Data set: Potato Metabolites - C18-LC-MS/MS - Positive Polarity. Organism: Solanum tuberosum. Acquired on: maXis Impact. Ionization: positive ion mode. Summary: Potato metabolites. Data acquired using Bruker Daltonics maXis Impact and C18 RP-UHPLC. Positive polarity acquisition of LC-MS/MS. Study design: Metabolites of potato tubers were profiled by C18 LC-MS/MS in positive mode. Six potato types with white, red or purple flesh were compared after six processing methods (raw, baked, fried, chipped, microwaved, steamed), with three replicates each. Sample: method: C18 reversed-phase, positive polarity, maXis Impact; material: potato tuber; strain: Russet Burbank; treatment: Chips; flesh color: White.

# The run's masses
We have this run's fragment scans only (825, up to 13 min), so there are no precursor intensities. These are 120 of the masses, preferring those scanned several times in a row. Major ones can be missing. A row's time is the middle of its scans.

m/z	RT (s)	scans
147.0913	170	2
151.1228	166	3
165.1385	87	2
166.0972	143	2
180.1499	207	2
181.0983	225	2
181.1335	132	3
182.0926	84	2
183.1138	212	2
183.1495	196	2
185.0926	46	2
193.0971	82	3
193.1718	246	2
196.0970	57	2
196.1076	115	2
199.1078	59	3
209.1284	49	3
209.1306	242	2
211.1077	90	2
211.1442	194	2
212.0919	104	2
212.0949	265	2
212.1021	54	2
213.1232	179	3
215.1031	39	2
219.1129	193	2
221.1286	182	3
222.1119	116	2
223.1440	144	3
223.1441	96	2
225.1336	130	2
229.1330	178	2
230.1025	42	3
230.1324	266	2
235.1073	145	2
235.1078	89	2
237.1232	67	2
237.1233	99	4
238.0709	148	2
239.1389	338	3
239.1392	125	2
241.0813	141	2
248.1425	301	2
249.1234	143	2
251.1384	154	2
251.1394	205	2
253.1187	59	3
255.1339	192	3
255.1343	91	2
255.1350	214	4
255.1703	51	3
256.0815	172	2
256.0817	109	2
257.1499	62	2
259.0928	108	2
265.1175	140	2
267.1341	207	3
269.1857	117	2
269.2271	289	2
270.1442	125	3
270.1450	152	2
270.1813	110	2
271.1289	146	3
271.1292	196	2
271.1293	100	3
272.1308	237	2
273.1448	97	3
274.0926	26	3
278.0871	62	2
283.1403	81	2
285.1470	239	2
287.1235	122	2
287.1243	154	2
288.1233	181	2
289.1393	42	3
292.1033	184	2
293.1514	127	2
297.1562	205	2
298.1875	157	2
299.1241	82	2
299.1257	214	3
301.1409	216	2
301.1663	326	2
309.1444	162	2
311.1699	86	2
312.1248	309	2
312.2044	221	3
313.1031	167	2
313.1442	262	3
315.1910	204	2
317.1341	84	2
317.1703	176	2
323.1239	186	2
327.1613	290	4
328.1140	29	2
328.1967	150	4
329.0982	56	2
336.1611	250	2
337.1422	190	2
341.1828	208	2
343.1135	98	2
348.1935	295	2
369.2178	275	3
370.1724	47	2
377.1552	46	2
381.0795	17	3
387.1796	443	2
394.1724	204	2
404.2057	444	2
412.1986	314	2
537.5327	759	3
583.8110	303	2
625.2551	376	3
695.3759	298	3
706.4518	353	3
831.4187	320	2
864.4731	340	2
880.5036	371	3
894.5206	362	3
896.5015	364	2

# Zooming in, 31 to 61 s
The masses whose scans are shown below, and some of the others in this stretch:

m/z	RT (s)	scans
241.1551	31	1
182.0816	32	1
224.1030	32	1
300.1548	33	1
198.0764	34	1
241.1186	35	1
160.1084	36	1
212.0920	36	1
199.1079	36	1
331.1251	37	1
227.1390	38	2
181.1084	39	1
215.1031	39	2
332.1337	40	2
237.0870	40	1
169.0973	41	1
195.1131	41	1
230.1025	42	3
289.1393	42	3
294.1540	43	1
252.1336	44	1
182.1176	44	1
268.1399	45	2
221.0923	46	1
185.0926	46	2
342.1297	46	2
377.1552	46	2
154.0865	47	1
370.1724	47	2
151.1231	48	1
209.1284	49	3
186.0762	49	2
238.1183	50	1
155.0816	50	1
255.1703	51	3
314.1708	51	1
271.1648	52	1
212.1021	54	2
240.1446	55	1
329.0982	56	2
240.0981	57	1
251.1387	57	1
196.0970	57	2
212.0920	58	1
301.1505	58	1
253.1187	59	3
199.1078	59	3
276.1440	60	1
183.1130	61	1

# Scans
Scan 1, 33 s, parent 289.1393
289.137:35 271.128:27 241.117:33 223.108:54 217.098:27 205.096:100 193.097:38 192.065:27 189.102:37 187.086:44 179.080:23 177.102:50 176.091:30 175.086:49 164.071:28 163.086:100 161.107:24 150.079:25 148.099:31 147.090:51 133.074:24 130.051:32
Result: Likely formula C12H20N2O6 ([M+H]+, ion C12H21N2O6+). Estimated probability 0.99. Likely class: Diazines.
Assigned peaks: 289.137 C12H21N2O6+ precursor; 271.128 C12H19N2O5+; 241.117 C11H17N2O4+; 223.108 C11H15N2O3+; 217.098 C12H13N2O2+; 205.096 C11H13N2O2+; 193.097 C10H13N2O2+; 192.065 C10H10NO3+; 189.102 C11H13N2O+; 187.086 C11H11N2O+; 179.080 C9H11N2O2+; 177.102 C10H13N2O+; 176.091 C7H14NO4+; 175.086 C10H11N2O+; 164.071 C9H10NO2+; 163.086 C9H11N2O+; 161.107 C10H13N2+; 150.079 C8H10N2O+•; 148.099 C9H12N2+•; 130.051 C5H8NO3+

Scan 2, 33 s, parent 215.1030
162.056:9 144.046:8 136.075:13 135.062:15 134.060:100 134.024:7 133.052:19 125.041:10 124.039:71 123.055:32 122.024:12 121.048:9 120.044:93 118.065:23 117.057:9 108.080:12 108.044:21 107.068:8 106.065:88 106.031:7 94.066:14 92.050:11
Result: Likely formula C9H14N2O4 ([M+H]+, ion C9H15N2O4+). Estimated probability 1.00.
Assigned peaks: 162.056 C9H8NO2+; 136.075 C8H10NO+; 134.060 C8H8NO+; 134.024 C7H4NO2+; 133.052 C8H7NO+•; 124.039 C6H6NO2+; 123.055 C6H7N2O+; 122.024 C6H4NO2+; 120.044 C7H6NO+; 118.065 C8H8N+; 108.080 C7H10N+; 108.044 C6H6NO+; 106.065 C7H8N+; 92.050 C6H6N+

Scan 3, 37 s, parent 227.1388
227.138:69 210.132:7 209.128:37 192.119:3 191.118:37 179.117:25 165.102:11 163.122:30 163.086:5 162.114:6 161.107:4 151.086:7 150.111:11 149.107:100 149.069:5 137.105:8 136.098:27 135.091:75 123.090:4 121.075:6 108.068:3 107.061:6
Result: The ion is C11H19N2O3+. Estimated probability 1.00.
Assigned peaks: 227.138 C11H19N2O3+ precursor; 209.128 C11H17N2O2+; 191.118 C11H15N2O+; 179.117 C10H15N2O+; 165.102 C9H13N2O+; 163.122 C10H15N2+; 163.086 C9H11N2O+; 151.086 C8H11N2O+; 149.107 C9H13N2+; 136.098 C8H12N2+•; 121.075 C7H9N2+; 107.061 C6H7N2+

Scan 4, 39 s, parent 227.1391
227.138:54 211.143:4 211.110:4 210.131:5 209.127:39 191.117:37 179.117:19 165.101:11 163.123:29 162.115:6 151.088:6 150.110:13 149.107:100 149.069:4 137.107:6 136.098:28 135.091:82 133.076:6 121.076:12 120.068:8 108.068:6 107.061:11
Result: Likely formula C11H18N2O3 ([M+H]+, ion C11H19N2O3+). Estimated probability 0.99.
Assigned peaks: 227.138 C11H19N2O3+ precursor; 209.127 C11H17N2O2+; 191.117 C11H15N2O+; 179.117 C10H15N2O+; 165.101 C9H13N2O+; 163.123 C10H15N2+; 151.088 C8H11N2O+; 149.107 C9H13N2+; 137.107 C8H13N2+; 136.098 C8H12N2+•; 133.076 C8H9N2+; 121.076 C7H9N2+; 107.061 C6H7N2+

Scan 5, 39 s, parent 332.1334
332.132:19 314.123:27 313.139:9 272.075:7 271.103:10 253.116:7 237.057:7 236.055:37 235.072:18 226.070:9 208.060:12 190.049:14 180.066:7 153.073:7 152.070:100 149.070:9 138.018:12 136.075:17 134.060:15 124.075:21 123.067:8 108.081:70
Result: Likely formula C14H21NO8 ([M+H]+, ion C14H22NO8+). Estimated probability 0.99.
Candidates for C14H21NO8 [M+H]+, with the chance of each: Cc1ncc(COCC2OC(O)C(O)C(O)C2O)c(CO)c1O (0.07); Pyridoxine + O-Hex, Cc1ncc(COC2OC(CO)C(O)C(O)C2O)c(CO)c1O (0.04); not listed (0.89)
Assigned peaks: 332.132 C14H22NO8+ precursor; 314.123 C14H20NO7+; 272.075 C11H14NO7+; 271.103 C12H17NO6+•; 236.055 C11H10NO5+; 226.070 C10H12NO5+; 180.066 C9H10NO3+; 152.070 C8H10NO2+; 138.018 C6H4NO3+; 136.075 C8H10NO+; 134.060 C8H8NO+; 124.075 C7H10NO+; 108.081 C7H10N+

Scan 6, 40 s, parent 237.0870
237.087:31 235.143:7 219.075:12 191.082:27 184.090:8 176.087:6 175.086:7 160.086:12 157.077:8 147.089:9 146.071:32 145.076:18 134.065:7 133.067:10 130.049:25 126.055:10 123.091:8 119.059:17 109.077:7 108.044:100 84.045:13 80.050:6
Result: The ion is C11H13N2O4+. A better scan would help confirm this. Estimated probability 0.95.
Assigned peaks: 237.087 C11H13N2O4+ precursor; 219.075 C11H11N2O3+; 191.082 C10H11N2O2+; 175.086 C10H11N2O+; 157.077 C10H9N2+; 146.071 C10H10O+•; 145.076 C9H9N2+; 130.049 C5H8NO3+; 126.055 C6H8NO2+; 123.091 C7H11N2+; 119.059 C7H7N2+; 109.077 C6H9N2+; 108.044 C6H6NO+; 84.045 C4H6NO+; 80.050 C5H6N+

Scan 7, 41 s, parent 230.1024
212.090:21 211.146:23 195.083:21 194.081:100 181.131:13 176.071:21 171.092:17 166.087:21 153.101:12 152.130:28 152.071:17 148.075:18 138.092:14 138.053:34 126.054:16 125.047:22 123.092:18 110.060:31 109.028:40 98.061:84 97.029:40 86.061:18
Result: Best ion formula, uncertain: C10H16NO5+. Estimated probability 0.88.
Candidates for C10H17NO6 [M+H-H2O]+, with the chance of each: 1-[(2,3,4,5-tetrahydroxyoxan-2-yl)methyl]pyrrolidin-2-one, O=C1CCCN1CC1(O)OCC(O)C(O)C1O (0.10); not listed (0.90)
Assigned peaks: 212.090 C10H14NO4+; 194.081 C10H12NO3+; 176.071 C10H10NO2+; 166.087 C9H12NO2+; 152.071 C8H10NO2+; 148.075 C9H10NO+; 138.092 C8H12NO+; 126.054 C6H8NO2+; 125.047 C6H7NO2+•; 110.060 C6H8NO+; 109.028 C6H5O2+; 98.061 C5H8NO+; 97.029 C5H5O2+; 86.061 C4H8NO+

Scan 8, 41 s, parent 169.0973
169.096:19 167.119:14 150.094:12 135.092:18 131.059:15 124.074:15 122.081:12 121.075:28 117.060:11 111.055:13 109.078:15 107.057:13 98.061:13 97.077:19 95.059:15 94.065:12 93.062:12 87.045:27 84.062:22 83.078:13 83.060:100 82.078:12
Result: Likely formula C8H12N2O2 ([M+H]+, ion C8H13N2O2+).

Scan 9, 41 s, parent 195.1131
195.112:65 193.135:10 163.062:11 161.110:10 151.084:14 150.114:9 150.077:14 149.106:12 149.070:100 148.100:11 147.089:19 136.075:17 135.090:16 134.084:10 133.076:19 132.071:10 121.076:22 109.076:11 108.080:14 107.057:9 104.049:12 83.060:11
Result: The ion is C10H15N2O2+. Estimated probability 1.00.
Assigned peaks: 195.112 C10H15N2O2+ precursor; 163.062 C9H9NO2+•; 149.070 C8H9N2O+; 148.100 C9H12N2+•; 136.075 C8H10NO+; 133.076 C8H9N2+; 121.076 C7H9N2+; 109.076 C6H9N2+; 108.080 C7H10N+; 104.049 C7H6N+; 83.060 C4H7N2+

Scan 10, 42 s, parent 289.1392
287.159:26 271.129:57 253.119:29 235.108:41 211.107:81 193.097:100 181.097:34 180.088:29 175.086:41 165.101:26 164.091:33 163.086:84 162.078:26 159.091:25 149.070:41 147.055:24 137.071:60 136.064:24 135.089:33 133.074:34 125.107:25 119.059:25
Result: [M+H]+ of C12H20N2O6; a weak lead is 1-[5-(3,4-dihydroxybutyl)pyrazin-2-yl]butane-1,2,3,4-tetrol, OCC(O)CCc1cnc(C(O)C(O)C(O)CO)cn1 or something close to it. Estimated probability 0.51. Likely class: Diazines.
Assigned peaks: 271.129 C12H19N2O5+; 253.119 C12H17N2O4+; 235.108 C12H15N2O3+; 211.107 C10H15N2O3+; 193.097 C10H13N2O2+; 181.097 C9H13N2O2+; 180.088 C6H14NO5+; 175.086 C10H11N2O+; 165.101 C9H13N2O+; 163.086 C9H11N2O+; 162.078 C9H10N2O+•; 159.091 C10H11N2+; 149.070 C8H9N2O+; 147.055 C8H7N2O+; 137.071 C7H9N2O+; 136.064 C7H8N2O+•; 125.107 C7H13N2+; 119.059 C7H7N2+

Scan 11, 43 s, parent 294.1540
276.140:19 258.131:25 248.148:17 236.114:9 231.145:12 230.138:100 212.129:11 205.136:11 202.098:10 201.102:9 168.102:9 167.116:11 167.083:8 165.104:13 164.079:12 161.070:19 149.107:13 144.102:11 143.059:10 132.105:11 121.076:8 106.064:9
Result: Likely formula C12H23NO7 ([M+H]+, ion C12H24NO7+). Estimated probability 0.71.
Assigned peaks: 248.148 C11H22NO5+; 236.114 C9H18NO6+; 230.138 C11H20NO4+; 212.129 C11H18NO3+; 168.102 C9H14NO2+; 144.102 C7H14NO2+; 106.064 C7H8N+

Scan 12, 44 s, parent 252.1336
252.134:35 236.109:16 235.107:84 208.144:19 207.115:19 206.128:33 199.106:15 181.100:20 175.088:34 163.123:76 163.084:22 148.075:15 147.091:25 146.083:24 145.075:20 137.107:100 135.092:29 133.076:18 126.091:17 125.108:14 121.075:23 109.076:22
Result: Likely formula C12H17N3O3 ([M+H]+, ion C12H18N3O3+). Estimated probability 0.81.
Assigned peaks: 252.134 C12H18N3O3+ precursor; 235.107 C12H15N2O3+; 208.144 C11H18N3O+; 206.128 C11H16N3O+; 199.106 C9H15N2O3+; 175.088 C10H11N2O+; 163.123 C10H15N2+; 148.075 C9H10NO+; 146.083 C9H10N2+•; 145.075 C9H9N2+; 137.107 C8H13N2+; 133.076 C8H9N2+; 126.091 C7H12NO+; 125.108 C7H13N2+; 109.076 C6H9N2+

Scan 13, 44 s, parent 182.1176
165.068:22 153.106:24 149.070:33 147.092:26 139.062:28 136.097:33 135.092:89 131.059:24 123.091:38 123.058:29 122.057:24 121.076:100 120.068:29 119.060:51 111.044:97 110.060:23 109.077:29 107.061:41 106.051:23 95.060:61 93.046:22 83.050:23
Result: Likely formula C10H15NO2 ([M+H]+, ion C10H16NO2+). Some main peaks are unassigned, so the spectrum may be mixed.

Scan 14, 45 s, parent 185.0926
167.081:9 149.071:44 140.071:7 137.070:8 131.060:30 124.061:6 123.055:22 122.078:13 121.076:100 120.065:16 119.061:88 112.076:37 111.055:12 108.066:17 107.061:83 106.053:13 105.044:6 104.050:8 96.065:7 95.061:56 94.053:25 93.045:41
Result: Likely formula C8H12N2O3 ([M+H]+, ion C8H13N2O3+). Estimated probability 0.99. Likely class: Diazines.
Candidates for C8H12N2O3 [M+H]+, with the chance of each: 4-pyrazin-2-ylbutane-1,2,3-triol, OCC(O)C(O)Cc1cnccn1 (0.49); 3-[3-(hydroxymethyl)pyrazin-2-yl]propane-1,2-diol, OCc1nccnc1CC(O)CO (0.04); not listed (0.47)
Assigned peaks: 167.081 C8H11N2O2+; 149.071 C8H9N2O+; 140.071 C7H10NO2+; 137.070 C7H9N2O+; 131.060 C8H7N2+; 123.055 C6H7N2O+; 121.076 C7H9N2+; 119.061 C7H7N2+; 112.076 C6H10NO+; 111.055 C5H7N2O+; 107.061 C6H7N2+; 106.053 C6H6N2+•; 105.044 C6H5N2+; 104.050 C7H6N+; 95.061 C5H7N2+; 94.053 C5H6N2+•; 93.045 C5H5N2+

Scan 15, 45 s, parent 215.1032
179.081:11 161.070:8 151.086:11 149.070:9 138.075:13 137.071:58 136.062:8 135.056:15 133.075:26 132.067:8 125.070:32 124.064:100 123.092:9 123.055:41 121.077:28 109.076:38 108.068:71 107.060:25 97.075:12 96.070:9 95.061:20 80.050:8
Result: Likely formula C9H14N2O4 ([M+H]+, ion C9H15N2O4+). Estimated probability 1.00. Likely class: Diazines.
Candidates for C9H14N2O4 [M+H]+, with the chance of each: 1-(6-methylpyrazin-2-yl)butane-1,2,3,4-tetrol, Cc1cncc(C(O)C(O)C(O)CO)n1 (0.21); 1-(5-methylpyrazin-2-yl)butane-1,2,3,4-tetrol, Cc1cnc(C(O)C(O)C(O)CO)cn1 (0.11); not listed (0.68)
Assigned peaks: 179.081 C9H11N2O2+; 161.070 C9H9N2O+; 151.086 C8H11N2O+; 149.070 C8H9N2O+; 137.071 C7H9N2O+; 135.056 C7H7N2O+; 133.075 C8H9N2+; 132.067 C5H10NO3+; 125.070 C6H9N2O+; 124.064 C6H8N2O+•; 123.092 C7H11N2+; 123.055 C6H7N2O+; 121.077 C7H9N2+; 109.076 C6H9N2+; 108.068 C6H8N2+•; 107.060 C6H7N2+; 97.075 C5H9N2+; 95.061 C5H7N2+; 80.050 C5H6N+

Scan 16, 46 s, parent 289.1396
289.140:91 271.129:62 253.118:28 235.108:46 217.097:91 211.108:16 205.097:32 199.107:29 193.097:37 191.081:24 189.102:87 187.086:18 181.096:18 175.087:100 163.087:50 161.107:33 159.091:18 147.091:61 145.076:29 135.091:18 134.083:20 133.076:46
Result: Likely formula C12H20N2O6 ([M+H]+, ion C12H21N2O6+). Estimated probability 1.00. Likely class: Diazines.
Candidates for C12H20N2O6 [M+H]+, with the chance of each: 4-[6-(2,3,4-trihydroxybutyl)pyrazin-2-yl]butane-1,2,3-triol, OCC(O)C(O)Cc1cncc(CC(O)C(O)CO)n1 (0.09); 4-[5-(2,3,4-trihydroxybutyl)pyrazin-2-yl]butane-1,2,3-triol, OCC(O)C(O)Cc1cnc(CC(O)C(O)CO)cn1 (in silico) (0.06); not listed (0.85)
Assigned peaks: 289.140 C12H21N2O6+ precursor; 271.129 C12H19N2O5+; 253.118 C12H17N2O4+; 235.108 C12H15N2O3+; 217.097 C12H13N2O2+; 211.108 C10H15N2O3+; 205.097 C11H13N2O2+; 199.107 C9H15N2O3+; 193.097 C10H13N2O2+; 191.081 C10H11N2O2+; 189.102 C11H13N2O+; 187.086 C11H11N2O+; 181.096 C9H13N2O2+; 175.087 C10H11N2O+; 163.087 C9H11N2O+; 161.107 C10H13N2+; 159.091 C10H11N2+; 145.076 C9H9N2+; 134.083 C8H10N2+•; 133.076 C8H9N2+

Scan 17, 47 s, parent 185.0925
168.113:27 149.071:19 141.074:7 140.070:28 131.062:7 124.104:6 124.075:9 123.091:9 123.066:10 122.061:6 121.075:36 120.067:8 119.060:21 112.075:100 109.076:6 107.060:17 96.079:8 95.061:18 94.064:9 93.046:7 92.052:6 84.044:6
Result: Likely formula C8H12N2O3 ([M+H]+, ion C8H13N2O3+). Estimated probability 0.93. Likely class: Diazines. A better scan would help confirm this.
Candidates for C8H12N2O3 [M+H]+, with the chance of each: 4-pyrazin-2-ylbutane-1,2,3-triol, OCC(O)C(O)Cc1cnccn1 (0.44); 3-[3-(hydroxymethyl)pyrazin-2-yl]propane-1,2-diol, OCc1nccnc1CC(O)CO (0.03); not listed (0.53)
Assigned peaks: 149.071 C8H9N2O+; 140.070 C7H10NO2+; 124.075 C7H10NO+; 123.091 C7H11N2+; 121.075 C7H9N2+; 119.060 C7H7N2+; 112.075 C6H10NO+; 109.076 C6H9N2+; 107.060 C6H7N2+; 95.061 C5H7N2+; 94.064 C6H8N+; 84.044 C4H6NO+

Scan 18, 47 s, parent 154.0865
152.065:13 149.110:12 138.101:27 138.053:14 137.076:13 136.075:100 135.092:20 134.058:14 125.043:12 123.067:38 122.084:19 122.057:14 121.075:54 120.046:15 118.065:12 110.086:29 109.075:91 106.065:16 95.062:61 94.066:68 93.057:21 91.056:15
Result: The ion is C8H12NO2+. Some main peaks are unassigned, so the spectrum may be mixed.

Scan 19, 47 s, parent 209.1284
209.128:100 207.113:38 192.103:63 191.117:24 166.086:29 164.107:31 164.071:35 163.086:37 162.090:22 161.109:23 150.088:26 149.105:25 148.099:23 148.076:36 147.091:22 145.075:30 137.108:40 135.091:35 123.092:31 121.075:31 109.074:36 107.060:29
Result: The ion is C11H17N2O2+. Estimated probability 0.98.
Assigned peaks: 209.128 C11H17N2O2+ precursor; 192.103 C11H14NO2+; 191.117 C11H15N2O+; 166.086 C9H12NO2+; 164.107 C10H14NO+; 164.071 C9H10NO2+; 163.086 C9H11N2O+; 148.099 C9H12N2+•; 148.076 C9H10NO+; 145.075 C9H9N2+; 137.108 C8H13N2+; 123.092 C7H11N2+; 121.075 C7H9N2+; 107.060 C6H7N2+

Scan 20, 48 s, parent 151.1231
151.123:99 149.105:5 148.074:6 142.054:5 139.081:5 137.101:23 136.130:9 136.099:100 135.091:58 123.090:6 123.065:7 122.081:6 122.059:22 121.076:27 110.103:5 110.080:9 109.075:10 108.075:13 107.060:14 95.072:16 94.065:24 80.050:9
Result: Likely formula C9H14N2 ([M+H]+, ion C9H15N2+). A better scan would help confirm this. Estimated probability 0.86.
Candidates for C9H14N2 [M+H]+, with the chance of each: Diethylmethyl pyrazine, CCc1ncc(C)nc1CC (0.29); 2,5-diethyl-3-methylpyrazine, CCc1cnc(CC)c(C)n1 (0.17); 3,5-diethyl-2-methylpyrazine, CCc1cnc(C)c(CC)n1 (0.07); not listed (0.47)
Assigned peaks: 151.123 C9H15N2+ precursor; 136.099 C8H12N2+•; 121.076 C7H9N2+; 109.075 C6H9N2+; 107.060 C6H7N2+; 94.065 C6H8N+; 80.050 C5H6N+

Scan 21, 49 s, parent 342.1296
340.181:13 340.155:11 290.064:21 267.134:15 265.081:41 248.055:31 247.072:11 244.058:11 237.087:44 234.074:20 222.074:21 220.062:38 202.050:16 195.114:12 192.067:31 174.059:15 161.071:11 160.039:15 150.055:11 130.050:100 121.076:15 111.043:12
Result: Likely formula C14H16N2O7 ([M+NH4]+, ion C14H20N3O7+). Estimated probability 0.83.
Assigned peaks: 267.134 C13H19N2O4+; 265.081 C12H13N2O5+; 248.055 C12H10NO5+; 247.072 C12H11N2O4+; 237.087 C11H13N2O4+; 222.074 C11H12NO4+; 202.050 C11H8NO3+; 195.114 C10H15N2O2+; 192.067 C10H10NO3+; 161.071 C9H9N2O+; 160.039 C9H6NO2+; 150.055 C8H8NO2+; 130.050 C5H8NO3+; 121.076 C7H9N2+; 111.043 C6H7O2+

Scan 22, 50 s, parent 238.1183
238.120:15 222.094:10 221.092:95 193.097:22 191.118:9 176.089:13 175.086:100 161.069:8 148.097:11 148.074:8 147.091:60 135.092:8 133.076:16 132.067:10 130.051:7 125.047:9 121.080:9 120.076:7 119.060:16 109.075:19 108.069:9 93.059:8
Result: Best ion formula, uncertain: C11H16N3O3+. Another ion of the same compound would help confirm this. Estimated probability 0.73.
Assigned peaks: 238.120 C11H16N3O3+ precursor; 221.092 C11H13N2O3+; 193.097 C10H13N2O2+; 175.086 C10H11N2O+; 133.076 C8H9N2+; 130.051 C5H8NO3+; 120.076 C3H10N3O2+; 119.060 C7H7N2+; 109.075 C6H9N2+

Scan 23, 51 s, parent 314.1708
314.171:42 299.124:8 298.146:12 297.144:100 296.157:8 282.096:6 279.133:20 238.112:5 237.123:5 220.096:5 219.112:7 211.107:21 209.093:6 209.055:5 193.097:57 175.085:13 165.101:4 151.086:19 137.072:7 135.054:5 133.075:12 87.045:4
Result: Likely formula C14H20N2O5 ([M+NH4]+, ion C14H24N3O5+). Estimated probability 0.83.
Assigned peaks: 314.171 C14H24N3O5+ precursor; 297.144 C14H21N2O5+; 279.133 C14H19N2O4+; 237.123 C12H17N2O3+; 220.096 C12H14NO3+; 219.112 C12H15N2O2+; 211.107 C10H15N2O3+; 209.093 C10H13N2O3+; 193.097 C10H13N2O2+; 165.101 C9H13N2O+; 151.086 C8H11N2O+; 137.072 C7H9N2O+; 135.054 C7H7N2O+; 133.075 C8H9N2+

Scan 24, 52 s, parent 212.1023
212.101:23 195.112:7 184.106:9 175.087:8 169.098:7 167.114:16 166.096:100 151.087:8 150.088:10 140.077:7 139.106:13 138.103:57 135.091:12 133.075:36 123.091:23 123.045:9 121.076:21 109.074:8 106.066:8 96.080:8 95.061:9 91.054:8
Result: Likely formula C9H13N3O3 ([M+H]+, ion C9H14N3O3+). Estimated probability 0.87. Likely class: Carboxylic acids and derivatives.
Assigned peaks: 212.101 C9H14N3O3+ precursor; 169.098 C8H13N2O2+; 166.096 C8H12N3O+; 151.087 C8H11N2O+; 138.103 C7H12N3+; 133.075 C8H9N2+; 123.091 C7H11N2+; 123.045 C7H7O2+; 121.076 C7H9N2+; 106.066 C7H8N+; 96.080 C6H10N+; 95.061 C5H7N2+; 91.054 C7H7+

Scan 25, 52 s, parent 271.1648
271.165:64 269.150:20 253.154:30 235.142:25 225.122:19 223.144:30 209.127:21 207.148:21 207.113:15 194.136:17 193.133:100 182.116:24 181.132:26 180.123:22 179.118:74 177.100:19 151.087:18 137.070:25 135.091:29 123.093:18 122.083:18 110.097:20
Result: Best ion formula, uncertain: C13H23N2O4+. Estimated probability 0.57.
Assigned peaks: 271.165 C13H23N2O4+ precursor; 253.154 C13H21N2O3+; 225.122 C11H17N2O3+; 223.144 C12H19N2O2+; 209.127 C11H17N2O2+; 207.148 C12H19N2O+; 207.113 C11H15N2O2+; 193.133 C11H17N2O+; 181.132 C10H17N2O+; 179.118 C10H15N2O+; 151.087 C8H11N2O+; 137.070 C7H9N2O+; 122.083 C7H10N2+•; 110.097 C7H12N+

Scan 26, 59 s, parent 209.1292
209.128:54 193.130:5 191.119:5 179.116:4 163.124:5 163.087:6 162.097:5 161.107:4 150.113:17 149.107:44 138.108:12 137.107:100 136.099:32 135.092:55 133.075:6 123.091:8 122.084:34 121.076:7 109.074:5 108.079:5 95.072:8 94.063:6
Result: The ion is C11H17N2O2+. Estimated probability 0.98.
Assigned peaks: 209.128 C11H17N2O2+ precursor; 191.119 C11H15N2O+; 163.087 C9H11N2O+; 161.107 C10H13N2+; 149.107 C9H13N2+; 137.107 C8H13N2+; 136.099 C8H12N2+•; 133.075 C8H9N2+; 123.091 C7H11N2+; 122.084 C7H10N2+•; 121.076 C7H9N2+

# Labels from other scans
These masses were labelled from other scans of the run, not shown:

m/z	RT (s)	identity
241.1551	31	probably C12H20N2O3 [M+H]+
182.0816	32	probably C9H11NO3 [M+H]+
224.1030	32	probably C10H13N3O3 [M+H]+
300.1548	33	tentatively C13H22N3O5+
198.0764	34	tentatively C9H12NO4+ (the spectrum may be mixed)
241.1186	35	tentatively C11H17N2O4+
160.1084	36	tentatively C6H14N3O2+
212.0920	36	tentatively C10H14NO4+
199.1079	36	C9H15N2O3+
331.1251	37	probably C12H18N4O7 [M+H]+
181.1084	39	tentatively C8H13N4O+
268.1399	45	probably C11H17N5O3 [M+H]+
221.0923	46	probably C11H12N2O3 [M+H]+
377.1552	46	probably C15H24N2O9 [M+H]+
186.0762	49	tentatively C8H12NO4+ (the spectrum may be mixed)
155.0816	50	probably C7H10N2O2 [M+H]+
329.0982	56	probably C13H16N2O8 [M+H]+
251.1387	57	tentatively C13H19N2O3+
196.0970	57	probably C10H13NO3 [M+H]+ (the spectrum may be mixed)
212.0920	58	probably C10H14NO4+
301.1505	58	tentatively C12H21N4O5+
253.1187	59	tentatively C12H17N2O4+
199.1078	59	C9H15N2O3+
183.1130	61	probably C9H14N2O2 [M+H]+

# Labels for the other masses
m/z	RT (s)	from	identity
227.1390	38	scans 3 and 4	probably C11H18N2O3 [M+H]+
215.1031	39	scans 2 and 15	probably C9H14N2O4 [M+H]+
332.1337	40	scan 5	probably C14H21NO8 [M+H]+
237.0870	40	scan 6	probably C11H13N2O4+
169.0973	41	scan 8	probably C8H12N2O2 [M+H]+
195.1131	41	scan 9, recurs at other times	C10H15N2O2+ (perhaps background, or a peak's tail)
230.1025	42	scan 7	tentatively C10H16NO5+
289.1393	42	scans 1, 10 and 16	tentatively 1-[5-(3,4-dihydroxybutyl)pyrazin-2-yl]butane-1,2,3,4-tetrol or an isomer, C12H20N2O6 [M+H]+
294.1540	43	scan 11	probably C12H23NO7 [M+H]+
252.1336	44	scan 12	probably C12H17N3O3 [M+H]+
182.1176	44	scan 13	probably C10H15NO2 [M+H]+ (the spectrum may be mixed)
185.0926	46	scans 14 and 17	probably C8H12N2O3 [M+H]+
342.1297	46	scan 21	probably C14H16N2O7 [M+NH4]+
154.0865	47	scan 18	probably C8H12NO2+ (the spectrum may be mixed)
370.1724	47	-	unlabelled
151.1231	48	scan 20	probably C9H14N2 [M+H]+
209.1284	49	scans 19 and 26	C11H17N2O2+
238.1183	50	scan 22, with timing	probably [M+NH4]+ of the molecule that gives 221.0923 (C11H12N2O3)
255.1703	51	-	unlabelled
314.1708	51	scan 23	probably C14H20N2O5 [M+NH4]+
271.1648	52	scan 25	tentatively C13H23N2O4+
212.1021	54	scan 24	probably C9H13N3O3 [M+H]+
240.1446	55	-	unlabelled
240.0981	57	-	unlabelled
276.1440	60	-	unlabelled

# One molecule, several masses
- At 46 s, 2 masses probably come from one molecule, C11H12N2O3: 221.0923 [M+H]+ and 238.1183 [M+NH4]+.